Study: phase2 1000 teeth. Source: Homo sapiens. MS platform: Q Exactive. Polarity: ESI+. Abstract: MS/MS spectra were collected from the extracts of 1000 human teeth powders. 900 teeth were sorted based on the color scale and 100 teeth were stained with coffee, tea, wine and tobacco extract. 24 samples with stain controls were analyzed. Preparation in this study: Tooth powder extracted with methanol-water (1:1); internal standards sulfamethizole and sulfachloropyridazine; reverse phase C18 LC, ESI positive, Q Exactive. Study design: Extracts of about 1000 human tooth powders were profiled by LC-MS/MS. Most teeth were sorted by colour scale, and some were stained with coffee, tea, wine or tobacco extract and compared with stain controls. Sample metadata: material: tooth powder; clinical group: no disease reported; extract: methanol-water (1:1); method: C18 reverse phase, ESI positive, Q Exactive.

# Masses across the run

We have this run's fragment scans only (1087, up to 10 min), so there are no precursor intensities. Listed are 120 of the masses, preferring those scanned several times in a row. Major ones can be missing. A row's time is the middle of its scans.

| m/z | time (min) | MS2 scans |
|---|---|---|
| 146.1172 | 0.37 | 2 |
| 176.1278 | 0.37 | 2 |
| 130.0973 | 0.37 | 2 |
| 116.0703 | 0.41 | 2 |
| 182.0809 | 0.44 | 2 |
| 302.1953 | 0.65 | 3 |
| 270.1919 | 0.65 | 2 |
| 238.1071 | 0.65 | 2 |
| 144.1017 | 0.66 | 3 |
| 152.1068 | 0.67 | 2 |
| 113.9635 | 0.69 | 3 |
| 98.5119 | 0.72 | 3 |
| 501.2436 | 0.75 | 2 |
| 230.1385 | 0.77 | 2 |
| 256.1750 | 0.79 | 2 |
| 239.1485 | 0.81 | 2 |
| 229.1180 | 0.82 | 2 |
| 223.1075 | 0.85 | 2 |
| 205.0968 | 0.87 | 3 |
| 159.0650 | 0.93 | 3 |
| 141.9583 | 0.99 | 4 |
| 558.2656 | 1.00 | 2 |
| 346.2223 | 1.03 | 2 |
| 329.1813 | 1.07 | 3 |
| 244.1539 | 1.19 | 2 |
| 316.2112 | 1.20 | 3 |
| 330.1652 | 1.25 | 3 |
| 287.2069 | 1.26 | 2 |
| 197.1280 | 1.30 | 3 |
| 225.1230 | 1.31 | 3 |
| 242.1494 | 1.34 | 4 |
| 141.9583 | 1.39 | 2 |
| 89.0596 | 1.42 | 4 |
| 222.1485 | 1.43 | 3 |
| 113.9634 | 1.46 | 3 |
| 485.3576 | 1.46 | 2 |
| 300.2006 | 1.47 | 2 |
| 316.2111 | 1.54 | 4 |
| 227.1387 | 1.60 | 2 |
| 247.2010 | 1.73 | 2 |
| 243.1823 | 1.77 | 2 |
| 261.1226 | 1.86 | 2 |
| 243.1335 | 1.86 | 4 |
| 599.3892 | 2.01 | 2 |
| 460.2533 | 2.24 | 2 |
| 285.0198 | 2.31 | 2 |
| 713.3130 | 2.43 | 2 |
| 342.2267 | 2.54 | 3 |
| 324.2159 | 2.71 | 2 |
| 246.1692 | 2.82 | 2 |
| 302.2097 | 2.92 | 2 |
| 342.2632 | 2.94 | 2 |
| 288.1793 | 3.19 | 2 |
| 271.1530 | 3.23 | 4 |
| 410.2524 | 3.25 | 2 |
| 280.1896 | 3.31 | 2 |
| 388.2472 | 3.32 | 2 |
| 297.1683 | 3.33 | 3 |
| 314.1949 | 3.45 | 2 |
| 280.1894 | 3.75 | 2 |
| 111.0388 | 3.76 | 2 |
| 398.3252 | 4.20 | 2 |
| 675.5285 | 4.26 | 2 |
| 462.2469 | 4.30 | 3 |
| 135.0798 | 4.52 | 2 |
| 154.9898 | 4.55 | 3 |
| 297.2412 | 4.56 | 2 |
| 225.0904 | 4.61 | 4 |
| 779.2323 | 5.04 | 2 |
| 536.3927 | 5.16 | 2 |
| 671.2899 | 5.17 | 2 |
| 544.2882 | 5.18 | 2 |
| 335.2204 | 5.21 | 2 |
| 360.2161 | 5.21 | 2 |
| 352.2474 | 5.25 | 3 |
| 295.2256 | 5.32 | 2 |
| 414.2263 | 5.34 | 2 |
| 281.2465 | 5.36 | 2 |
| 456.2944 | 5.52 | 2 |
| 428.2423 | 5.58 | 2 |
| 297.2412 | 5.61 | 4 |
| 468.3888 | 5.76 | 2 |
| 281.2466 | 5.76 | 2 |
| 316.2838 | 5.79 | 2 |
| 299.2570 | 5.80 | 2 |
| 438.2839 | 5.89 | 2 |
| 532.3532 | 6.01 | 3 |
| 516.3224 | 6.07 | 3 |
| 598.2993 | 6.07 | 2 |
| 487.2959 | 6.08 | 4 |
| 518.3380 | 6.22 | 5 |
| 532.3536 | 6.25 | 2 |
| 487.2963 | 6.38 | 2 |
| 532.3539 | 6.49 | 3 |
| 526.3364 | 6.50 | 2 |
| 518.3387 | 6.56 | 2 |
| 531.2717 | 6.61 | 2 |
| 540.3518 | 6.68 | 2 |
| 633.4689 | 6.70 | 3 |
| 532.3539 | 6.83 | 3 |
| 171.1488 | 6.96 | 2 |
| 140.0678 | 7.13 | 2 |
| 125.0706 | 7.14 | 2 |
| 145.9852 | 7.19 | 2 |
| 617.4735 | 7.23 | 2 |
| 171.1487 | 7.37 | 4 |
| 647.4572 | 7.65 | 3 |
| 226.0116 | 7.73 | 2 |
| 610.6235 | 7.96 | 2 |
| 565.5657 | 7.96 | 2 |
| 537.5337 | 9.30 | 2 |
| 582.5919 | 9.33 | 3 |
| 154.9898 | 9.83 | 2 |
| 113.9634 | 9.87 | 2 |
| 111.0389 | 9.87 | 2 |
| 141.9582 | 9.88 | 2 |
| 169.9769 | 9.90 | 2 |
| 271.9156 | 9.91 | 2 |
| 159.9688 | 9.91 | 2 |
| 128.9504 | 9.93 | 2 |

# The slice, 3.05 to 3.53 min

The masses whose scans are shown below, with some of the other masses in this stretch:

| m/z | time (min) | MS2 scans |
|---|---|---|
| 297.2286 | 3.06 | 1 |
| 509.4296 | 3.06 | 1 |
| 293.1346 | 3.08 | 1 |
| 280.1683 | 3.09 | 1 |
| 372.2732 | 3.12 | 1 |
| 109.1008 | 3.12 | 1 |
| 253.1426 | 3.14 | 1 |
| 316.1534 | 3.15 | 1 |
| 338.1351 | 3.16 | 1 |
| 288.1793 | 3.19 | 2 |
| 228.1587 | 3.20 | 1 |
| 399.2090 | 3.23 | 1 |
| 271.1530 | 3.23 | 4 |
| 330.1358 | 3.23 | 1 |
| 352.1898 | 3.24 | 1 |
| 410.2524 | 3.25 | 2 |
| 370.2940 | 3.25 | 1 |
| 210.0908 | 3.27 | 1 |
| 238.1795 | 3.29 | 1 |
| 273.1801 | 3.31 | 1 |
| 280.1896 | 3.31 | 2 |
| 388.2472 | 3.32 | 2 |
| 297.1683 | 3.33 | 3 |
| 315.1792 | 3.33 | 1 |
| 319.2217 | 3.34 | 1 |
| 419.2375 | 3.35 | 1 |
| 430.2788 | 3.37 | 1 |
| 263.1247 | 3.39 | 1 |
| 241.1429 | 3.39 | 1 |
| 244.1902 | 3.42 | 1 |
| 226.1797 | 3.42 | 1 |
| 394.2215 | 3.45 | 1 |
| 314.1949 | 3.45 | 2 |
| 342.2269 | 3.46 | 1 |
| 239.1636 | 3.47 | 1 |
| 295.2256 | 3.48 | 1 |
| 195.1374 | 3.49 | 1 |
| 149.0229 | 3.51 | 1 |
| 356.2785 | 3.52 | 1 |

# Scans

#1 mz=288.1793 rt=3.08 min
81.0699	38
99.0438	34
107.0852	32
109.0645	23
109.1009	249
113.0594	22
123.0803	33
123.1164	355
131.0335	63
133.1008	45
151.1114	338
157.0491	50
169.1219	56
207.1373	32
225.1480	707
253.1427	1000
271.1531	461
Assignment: Ion C14H26NO5+, likely [M+NH4]+ of C14H22O5; structure open.
Peak formulas, by exact mass: 109.1009: C8H13+ | 123.1164: C9H15+ | 131.0335: C5H7O4+ | 133.1008: C10H13+ | 151.1114: C10H15O+ | 157.0491: C7H9O4+ | 169.1219: C10H17O2+ | 225.1480: C13H21O3+ | 253.1427: C14H21O4+ | 271.1531: C14H23O5+

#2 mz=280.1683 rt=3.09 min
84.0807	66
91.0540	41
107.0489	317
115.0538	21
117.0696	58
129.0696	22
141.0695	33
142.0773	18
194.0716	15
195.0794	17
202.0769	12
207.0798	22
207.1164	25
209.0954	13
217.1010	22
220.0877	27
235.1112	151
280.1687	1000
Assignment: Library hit: Doxepin; C19H21NO; [M+H]+; CN(C)CCC=C1c2ccccc2COc2ccccc21. Isomers are not excluded. Class: Organoheterocyclic compounds > Benzoxepines.
Peak formulas, by exact mass: 84.0807: C5H10N+ | 91.0540: C7H7+ benzyl/tropylium | 107.0489: C7H7O+ | 115.0538: C9H7+ | 117.0696: C9H9+ | 129.0696: C10H9+ | 141.0695: C11H9+ | 195.0794: C14H11O+ | 207.0798: C15H11O+ (*C=C1c2ccccc2COc2ccccc21) | 207.1164: C16H15+ | 209.0954: C15H13O+ (*C=C1c2ccccc2COc2ccccc21) | 217.1010: C17H13+ | 235.1112: C17H15O+ | 280.1687: precursor

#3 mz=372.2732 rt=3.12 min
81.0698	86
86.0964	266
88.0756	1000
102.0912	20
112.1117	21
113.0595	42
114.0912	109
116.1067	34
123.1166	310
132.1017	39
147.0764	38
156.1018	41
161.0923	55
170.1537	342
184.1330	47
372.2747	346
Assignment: Ion C20H38NO5+, likely [M+H]+ of C20H37NO5; structure open. Likely class: Fatty Acyls.
Peak formulas, by exact mass: 81.0698: C6H9+ | 86.0964: C5H12N+ | 88.0756: C4H10NO+ | 113.0595: C6H9O2+ | 114.0912: C6H12NO+ | 123.1166: C9H15+ | 156.1018: C8H14NO2+ | 170.1537: C10H20NO+ | 184.1330: C10H18NO2+ | 372.2747: precursor

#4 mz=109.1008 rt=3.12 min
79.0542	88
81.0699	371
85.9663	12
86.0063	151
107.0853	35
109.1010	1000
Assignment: Ion formula C8H13+; adduct and structure open.
Peak formulas, by exact mass: 79.0542: C6H7+ | 81.0699: C6H9+ | 109.1010: precursor
Structure candidates for C8H14O [M+H-H2O]+, most likely first: bicyclo[4.2.0]octan-1-ol, OC12CCCCC1CC2 (0.07) | 1-prop-1-enylcyclopentan-1-ol, CC=CC1(O)CCCC1 (0.03) | other (0.90)

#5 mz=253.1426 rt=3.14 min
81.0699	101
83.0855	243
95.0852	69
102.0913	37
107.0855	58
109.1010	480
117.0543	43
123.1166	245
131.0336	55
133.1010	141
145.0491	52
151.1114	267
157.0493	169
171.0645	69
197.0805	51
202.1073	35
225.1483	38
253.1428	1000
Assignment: Appears at about the same time as scan 1, and together they fit one molecule, C14H22O5, as [M+NH4]+ there and [M+H-H2O]+ here. The ion is then C14H21O4+.
Peak formulas, by exact mass: 81.0699: C6H9+ | 83.0855: C6H11+ | 95.0852: C7H11+ | 107.0855: C8H11+ | 109.1010: C8H13+ | 117.0543: C5H9O3+ | 123.1166: C9H15+ | 131.0336: C5H7O4+ | 133.1010: C10H13+ | 145.0491: C6H9O4+ | 151.1114: C10H15O+ | 157.0493: C7H9O4+ | 171.0645: C8H11O4+ | 197.0805: C10H13O4+ | 225.1483: C13H21O3+ | 253.1428: precursor

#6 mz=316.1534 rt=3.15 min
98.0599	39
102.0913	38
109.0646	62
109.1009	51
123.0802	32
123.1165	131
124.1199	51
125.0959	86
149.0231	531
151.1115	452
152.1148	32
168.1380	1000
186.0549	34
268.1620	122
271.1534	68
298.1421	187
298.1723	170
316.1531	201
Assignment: Ion C18H22NO4+, likely [M+H]+ of C18H21NO4; structure open.
Peak formulas, by exact mass: 109.0646: C7H9O+ | 109.1009: C8H13+ | 123.1165: C9H15+ | 125.0959: C8H13O+ | 149.0231: C8H5O3+ | 151.1115: C10H15O+ | 168.1380: C10H18NO+ | 298.1421: C18H20NO3+ | 316.1531: precursor

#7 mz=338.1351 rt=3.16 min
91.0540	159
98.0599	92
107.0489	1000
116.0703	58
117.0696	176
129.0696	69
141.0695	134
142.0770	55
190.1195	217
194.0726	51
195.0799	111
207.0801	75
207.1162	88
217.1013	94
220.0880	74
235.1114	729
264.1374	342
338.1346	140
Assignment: Elutes with scan 6, and together they fit one molecule, C18H21NO4, as [M+H]+ there and [M+Na]+ here. That would make the ion C18H21NNaO4+.
Peak formulas, by exact mass: 91.0540: C7H7+ | 98.0599: C5H8NO+ | 107.0489: C7H7O+ | 116.0703: C5H10NO2+ | 117.0696: C9H9+ | 129.0696: C10H9+ | 141.0695: C11H9+ | 190.1195: C10H17NNaO+ | 195.0799: C14H11O+ | 207.0801: C15H11O+ | 207.1162: C16H15+ | 217.1013: C17H13+ | 235.1114: C17H15O+ | 264.1374: C18H18NO+ | 338.1346: precursor

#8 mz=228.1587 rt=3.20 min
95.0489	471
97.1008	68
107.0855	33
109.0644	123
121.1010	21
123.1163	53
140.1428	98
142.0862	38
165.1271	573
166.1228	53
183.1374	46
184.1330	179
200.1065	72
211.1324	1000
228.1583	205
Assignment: Ion formula C12H22NO3+; adduct and structure open.
Peak formulas, by exact mass: 95.0489: C6H7O+ | 97.1008: C7H13+ | 109.0644: C7H9O+ | 123.1163: C9H15+ | 165.1271: C11H17O+ | 166.1228: C10H16NO+ | 183.1374: C11H19O2+ | 184.1330: C10H18NO2+ | 211.1324: C12H19O3+ | 228.1583: precursor

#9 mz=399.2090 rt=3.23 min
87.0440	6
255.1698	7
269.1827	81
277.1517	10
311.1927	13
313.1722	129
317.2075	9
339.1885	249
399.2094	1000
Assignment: Ion C17H32N2NaO7+, likely [M+Na]+ of C17H32N2O7; structure open. Likely class: Carboxylic acids and derivatives.
Peak formulas, by exact mass: 269.1827: C12H26N2NaO3+ | 311.1927: C14H28N2NaO4+ | 313.1722: C13H26N2NaO5+ | 339.1885: C15H28N2NaO5+ | 399.2094: precursor

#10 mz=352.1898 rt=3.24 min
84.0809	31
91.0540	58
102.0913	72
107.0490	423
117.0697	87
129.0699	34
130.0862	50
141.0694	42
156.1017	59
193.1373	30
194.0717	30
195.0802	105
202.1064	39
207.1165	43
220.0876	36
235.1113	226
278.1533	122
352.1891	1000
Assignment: Ion formula C22H26NO3+; adduct and structure open.
Peak formulas, by exact mass: 84.0809: C5H10N+ | 91.0540: C7H7+ | 102.0913: C5H12NO+ | 107.0490: C7H7O+ | 117.0697: C9H9+ | 129.0699: C10H9+ | 130.0862: C6H12NO2+ | 141.0694: C11H9+ | 156.1017: C8H14NO2+ | 195.0802: C14H11O+ | 207.1165: C16H15+ | 235.1113: C17H15O+ | 278.1533: C19H20NO+ | 352.1891: precursor

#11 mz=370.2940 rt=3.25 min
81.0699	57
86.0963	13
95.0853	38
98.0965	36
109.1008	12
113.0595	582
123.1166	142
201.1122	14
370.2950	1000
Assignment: Ion formula C21H40NO4+; adduct and structure open.
Peak formulas, by exact mass: 81.0699: C6H9+ | 95.0853: C7H11+ | 98.0965: C6H12N+ | 113.0595: C6H9O2+ | 123.1166: C9H15+ | 370.2950: precursor

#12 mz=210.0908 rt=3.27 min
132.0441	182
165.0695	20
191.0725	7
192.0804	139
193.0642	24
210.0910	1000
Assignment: Ion C14H12NO+, likely [M+H]+ of C14H11NO; structure open.
Peak formulas, by exact mass: 132.0441: C8H6NO+ | 165.0695: C13H9+ | 192.0804: C14H10N+ | 193.0642: C14H9O+ | 210.0910: precursor
Structure candidates for C14H11NO [M+H]+, most likely first: 3-phenyl-2,3-dihydroisoindol-1-one, O=C1NC(c2ccccc2)c2ccccc21 (0.44) | other (0.56)

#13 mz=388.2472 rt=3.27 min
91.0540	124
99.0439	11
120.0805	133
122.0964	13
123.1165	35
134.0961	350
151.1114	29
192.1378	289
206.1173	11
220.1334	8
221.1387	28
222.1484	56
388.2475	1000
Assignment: Ion formula probably C23H34NO4+.
Peak formulas, by exact mass: 91.0540: C7H7+ | 120.0805: C8H10N+ | 123.1165: C9H15+ | 134.0961: C9H12N+ | 151.1114: C10H15O+ | 192.1378: C12H18NO+ | 222.1484: C13H20NO2+ | 388.2475: precursor

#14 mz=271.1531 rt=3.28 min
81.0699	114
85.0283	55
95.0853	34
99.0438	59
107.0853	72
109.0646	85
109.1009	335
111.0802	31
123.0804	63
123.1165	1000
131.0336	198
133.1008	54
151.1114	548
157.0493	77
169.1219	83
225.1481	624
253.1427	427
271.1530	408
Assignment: Appears at about the same time as scan 1, and the two masses fit one molecule, C14H22O5, as [M+NH4]+ there and [M+H]+ here. So this ion is probably C14H23O5+.
Peak formulas, by exact mass: 81.0699: C6H9+ | 85.0283: C4H5O2+ | 99.0438: C5H7O2+ | 107.0853: C8H11+ | 109.0646: C7H9O+ | 109.1009: C8H13+ | 123.0804: C8H11O+ | 123.1165: C9H15+ | 131.0336: C5H7O4+ | 133.1008: C10H13+ | 151.1114: C10H15O+ | 157.0493: C7H9O4+ | 169.1219: C10H17O2+ | 225.1481: C13H21O3+ | 253.1427: C14H21O4+ | 271.1530: precursor

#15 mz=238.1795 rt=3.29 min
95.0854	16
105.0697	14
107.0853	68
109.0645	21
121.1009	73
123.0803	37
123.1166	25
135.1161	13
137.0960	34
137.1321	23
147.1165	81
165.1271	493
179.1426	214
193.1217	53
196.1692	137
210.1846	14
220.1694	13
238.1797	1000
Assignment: Ion C14H24NO2+, likely [M+H]+ of C14H23NO2; structure open.
Peak formulas, by exact mass: 107.0853: C8H11+ | 109.0645: C7H9O+ | 121.1009: C9H13+ | 123.0803: C8H11O+ | 123.1166: C9H15+ | 137.0960: C9H13O+ | 137.1321: C10H17+ | 147.1165: C11H15+ | 165.1271: C11H17O+ | 179.1426: C12H19O+ | 193.1217: C12H17O2+ | 196.1692: C12H22NO+ | 238.1797: precursor

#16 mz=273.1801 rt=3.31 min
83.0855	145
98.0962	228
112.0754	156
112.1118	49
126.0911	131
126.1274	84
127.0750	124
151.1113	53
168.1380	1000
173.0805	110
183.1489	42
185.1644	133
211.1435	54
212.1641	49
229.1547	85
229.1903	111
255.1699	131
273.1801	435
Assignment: Ion formula C13H25N2O4+; adduct and structure open.
Peak formulas, by exact mass: 83.0855: C6H11+ | 98.0962: C6H12N+ | 112.0754: C6H10NO+ | 112.1118: C7H14N+ | 126.0911: C7H12NO+ | 126.1274: C8H16N+ | 127.0750: C7H11O2+ | 151.1113: C10H15O+ | 168.1380: C10H18NO+ | 173.0805: C8H13O4+ | 183.1489: C10H19N2O+ | 185.1644: C10H21N2O+ | 211.1435: C11H19N2O2+ | 212.1641: C12H22NO2+ | 229.1547: C11H21N2O3+ | 229.1903: C12H25N2O2+ | 255.1699: C13H23N2O3+ | 273.1801: precursor

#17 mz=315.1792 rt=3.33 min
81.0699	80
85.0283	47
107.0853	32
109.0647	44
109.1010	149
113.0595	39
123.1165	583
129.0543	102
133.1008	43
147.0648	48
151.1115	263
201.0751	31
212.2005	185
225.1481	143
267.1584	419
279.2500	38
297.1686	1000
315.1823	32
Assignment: Ion formula C16H27O6+; adduct and structure open.
Peak formulas, by exact mass: 81.0699: C6H9+ | 85.0283: C4H5O2+ | 109.0647: C7H9O+ | 109.1010: C8H13+ | 123.1165: C9H15+ | 129.0543: C6H9O3+ | 133.1008: C10H13+ | 147.0648: C6H11O4+ | 151.1115: C10H15O+ | 225.1481: C13H21O3+ | 267.1584: C15H23O4+ | 297.1686: C16H25O5+ | 315.1823: precursor

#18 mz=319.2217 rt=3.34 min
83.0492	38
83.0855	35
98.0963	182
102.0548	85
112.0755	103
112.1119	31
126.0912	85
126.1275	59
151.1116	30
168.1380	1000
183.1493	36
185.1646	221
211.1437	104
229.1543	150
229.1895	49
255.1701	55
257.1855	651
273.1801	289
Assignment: Ion C15H31N2O5+, likely [M+H]+ of C15H30N2O5; structure open. Likely class: Carboxylic acids and derivatives.
Peak formulas, by exact mass: 98.0963: C6H12N+ | 102.0548: C4H8NO2+ | 112.0755: C6H10NO+ | 126.0912: C7H12NO+ | 126.1275: C8H16N+ | 168.1380: C10H18NO+ | 185.1646: C10H21N2O+ | 229.1543: C11H21N2O3+ | 229.1895: C12H25N2O2+ | 255.1701: C13H23N2O3+ | 257.1855: C13H25N2O3+ | 273.1801: C13H25N2O4+

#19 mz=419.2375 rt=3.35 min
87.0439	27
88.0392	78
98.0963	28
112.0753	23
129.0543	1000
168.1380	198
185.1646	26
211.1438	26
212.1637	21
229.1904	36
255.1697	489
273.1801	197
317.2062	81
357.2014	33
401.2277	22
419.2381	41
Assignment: Ion C19H35N2O8+, likely [M+H]+ of C19H34N2O8; structure open.
Peak formulas, by exact mass: 88.0392: C3H6NO2+ | 129.0543: C6H9O3+ | 168.1380: C10H18NO+ | 255.1697: C13H23N2O3+ | 273.1801: C13H25N2O4+ | 317.2062: C15H29N2O5+ | 419.2381: precursor

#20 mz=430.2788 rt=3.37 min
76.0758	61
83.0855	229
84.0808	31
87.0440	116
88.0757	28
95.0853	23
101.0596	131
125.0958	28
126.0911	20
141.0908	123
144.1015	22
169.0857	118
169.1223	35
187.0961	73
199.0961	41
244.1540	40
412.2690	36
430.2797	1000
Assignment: Ion formula C22H40NO7+; adduct and structure open.
Peak formulas, by exact mass: 76.0758: C3H10NO+ | 83.0855: C6H11+ | 84.0808: C5H10N+ | 87.0440: C4H7O2+ | 88.0757: C4H10NO+ | 95.0853: C7H11+ | 101.0596: C5H9O2+ | 125.0958: C8H13O+ | 126.0911: C7H12NO+ | 141.0908: C8H13O2+ | 144.1015: C7H14NO2+ | 169.0857: C9H13O3+ | 169.1223: C10H17O2+ | 187.0961: C9H15O4+ | 199.0961: C10H15O4+ | 244.1540: C12H22NO4+ | 412.2690: C22H38NO6+ | 430.2797: precursor

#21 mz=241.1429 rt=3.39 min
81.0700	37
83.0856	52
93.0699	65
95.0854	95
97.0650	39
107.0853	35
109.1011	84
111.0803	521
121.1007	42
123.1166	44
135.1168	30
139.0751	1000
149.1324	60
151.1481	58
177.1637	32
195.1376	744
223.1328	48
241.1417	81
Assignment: Ion C13H21O4+, likely [M+H]+ of C13H20O4; structure open.
Peak formulas, by exact mass: 83.0856: C6H11+ | 93.0699: C7H9+ | 95.0854: C7H11+ | 109.1011: C8H13+ | 111.0803: C7H11O+ | 121.1007: C9H13+ | 123.1166: C9H15+ | 139.0751: C8H11O2+ | 149.1324: C11H17+ | 151.1481: C11H19+ | 195.1376: C12H19O2+ | 223.1328: C13H19O3+ | 241.1417: precursor
Structure candidates for C13H20O4 [M+H]+, most likely first: CC(C)CC(=O)C1=C(O)C(CC(C)C)OC1=O (0.11) | other (0.89)

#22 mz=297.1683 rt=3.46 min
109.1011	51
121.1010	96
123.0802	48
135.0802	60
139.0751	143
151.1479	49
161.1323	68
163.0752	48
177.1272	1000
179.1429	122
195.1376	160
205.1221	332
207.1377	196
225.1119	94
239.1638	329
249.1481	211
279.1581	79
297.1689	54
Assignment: Precursor ion composition C16H25O5+; no structure assigned.
Peak formulas, by exact mass: 109.1011: C8H13+ | 121.1010: C9H13+ | 123.0802: C8H11O+ | 135.0802: C9H11O+ | 139.0751: C8H11O2+ | 151.1479: C11H19+ | 161.1323: C12H17+ | 163.0752: C10H11O2+ | 177.1272: C12H17O+ | 179.1429: C12H19O+ | 195.1376: C12H19O2+ | 205.1221: C13H17O2+ | 207.1377: C13H19O2+ | 225.1119: C12H17O4+ | 239.1638: C14H23O3+ | 249.1481: C15H21O3+ | 279.1581: C16H23O4+ | 297.1689: precursor

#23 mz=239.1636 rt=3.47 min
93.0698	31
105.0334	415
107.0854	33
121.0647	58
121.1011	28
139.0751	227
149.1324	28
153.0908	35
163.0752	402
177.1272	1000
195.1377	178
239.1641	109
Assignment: Ion formula C14H23O3+; adduct and structure open.
Peak formulas, by exact mass: 105.0334: C7H5O+ | 121.0647: C8H9O+ | 139.0751: C8H11O2+ | 177.1272: C12H17O+ | 195.1377: C12H19O2+ | 239.1641: precursor

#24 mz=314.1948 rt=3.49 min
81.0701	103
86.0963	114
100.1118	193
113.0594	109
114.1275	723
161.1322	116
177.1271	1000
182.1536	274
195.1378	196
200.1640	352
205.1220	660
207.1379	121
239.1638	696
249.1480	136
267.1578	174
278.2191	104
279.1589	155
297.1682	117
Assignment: Ion formula probably C16H28NO5+.
Peak formulas, by exact mass: 81.0701: C6H9+ | 113.0594: C6H9O2+ | 161.1322: C12H17+ | 177.1271: C12H17O+ | 182.1536: C11H20NO+ | 195.1378: C12H19O2+ | 200.1640: C11H22NO2+ | 205.1220: C13H17O2+ | 207.1379: C13H19O2+ | 239.1638: C14H23O3+ | 249.1480: C15H21O3+ | 267.1578: C15H23O4+ | 279.1589: C16H23O4+ | 297.1682: C16H25O5+

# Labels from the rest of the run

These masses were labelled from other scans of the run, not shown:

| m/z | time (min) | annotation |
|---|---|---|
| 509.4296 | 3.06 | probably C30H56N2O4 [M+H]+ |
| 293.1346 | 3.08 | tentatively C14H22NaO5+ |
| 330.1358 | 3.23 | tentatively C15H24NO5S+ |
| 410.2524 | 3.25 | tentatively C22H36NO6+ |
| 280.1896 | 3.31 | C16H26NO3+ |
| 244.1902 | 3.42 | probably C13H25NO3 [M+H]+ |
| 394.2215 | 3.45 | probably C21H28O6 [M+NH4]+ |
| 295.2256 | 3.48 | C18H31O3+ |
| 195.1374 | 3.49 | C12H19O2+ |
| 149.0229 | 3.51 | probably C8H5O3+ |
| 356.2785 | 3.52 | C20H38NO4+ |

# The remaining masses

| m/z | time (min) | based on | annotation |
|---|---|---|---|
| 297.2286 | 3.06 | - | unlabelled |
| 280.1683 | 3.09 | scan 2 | putatively Doxepin, C19H21NO [M+H]+ |
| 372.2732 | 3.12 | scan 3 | probably C20H37NO5 [M+H]+ |
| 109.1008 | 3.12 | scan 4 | C8H13+ |
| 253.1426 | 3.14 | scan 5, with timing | probably [M+H-H2O]+ of the molecule that gives 288.1793 (C14H22O5) |
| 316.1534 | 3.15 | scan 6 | probably C18H21NO4 [M+H]+ |
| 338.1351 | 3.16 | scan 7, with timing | probably [M+Na]+ of the molecule that gives 316.1534 (C18H21NO4) |
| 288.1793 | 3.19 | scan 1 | probably C14H22O5 [M+NH4]+ |
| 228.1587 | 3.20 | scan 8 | C12H22NO3+ |
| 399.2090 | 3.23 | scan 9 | probably C17H32N2O7 [M+Na]+ |
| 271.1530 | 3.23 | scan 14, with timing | probably [M+H]+ of the molecule that gives 288.1793 (C14H22O5) |
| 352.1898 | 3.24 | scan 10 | C22H26NO3+ |
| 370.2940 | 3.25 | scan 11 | C21H40NO4+ |
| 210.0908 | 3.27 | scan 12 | probably C14H11NO [M+H]+ |
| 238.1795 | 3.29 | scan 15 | probably C14H23NO2 [M+H]+ |
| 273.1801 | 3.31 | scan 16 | C13H25N2O4+ |
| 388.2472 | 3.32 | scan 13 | tentatively C23H34NO4+ |
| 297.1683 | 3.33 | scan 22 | C16H25O5+ |
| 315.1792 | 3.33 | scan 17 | C16H27O6+ |
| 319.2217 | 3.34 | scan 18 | probably C15H30N2O5 [M+H]+ |
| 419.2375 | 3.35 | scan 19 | probably C19H34N2O8 [M+H]+ |
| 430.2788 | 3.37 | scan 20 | C22H40NO7+ |
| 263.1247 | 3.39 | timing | probably [M+Na]+ of the molecule that gives 241.1429 (C13H20O4) |
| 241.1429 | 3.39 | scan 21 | probably C13H20O4 [M+H]+ |
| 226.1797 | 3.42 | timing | probably [M+H-H2O]+ of the molecule that gives 244.1902 (C13H25NO3) |
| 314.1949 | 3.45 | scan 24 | tentatively C16H28NO5+ |
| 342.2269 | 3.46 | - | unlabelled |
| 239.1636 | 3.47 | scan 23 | C14H23O3+ |

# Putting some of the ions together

- At 3.15 min, 2 masses probably come from one molecule, C18H21NO4: 316.1534 [M+H]+ and 338.1351 [M+Na]+.
- At 3.19 min, 3 masses probably come from one molecule, C14H22O5: 288.1793 [M+NH4]+, 271.1530 [M+H]+ and 253.1426 [M+H-H2O]+.
- At 3.39 min, 2 masses probably come from one molecule, C13H20O4: 241.1429 [M+H]+ and 263.1247 [M+Na]+.
- At 3.42 min, 2 masses probably come from one molecule, C13H25NO3: 244.1902 [M+H]+ and 226.1797 [M+H-H2O]+.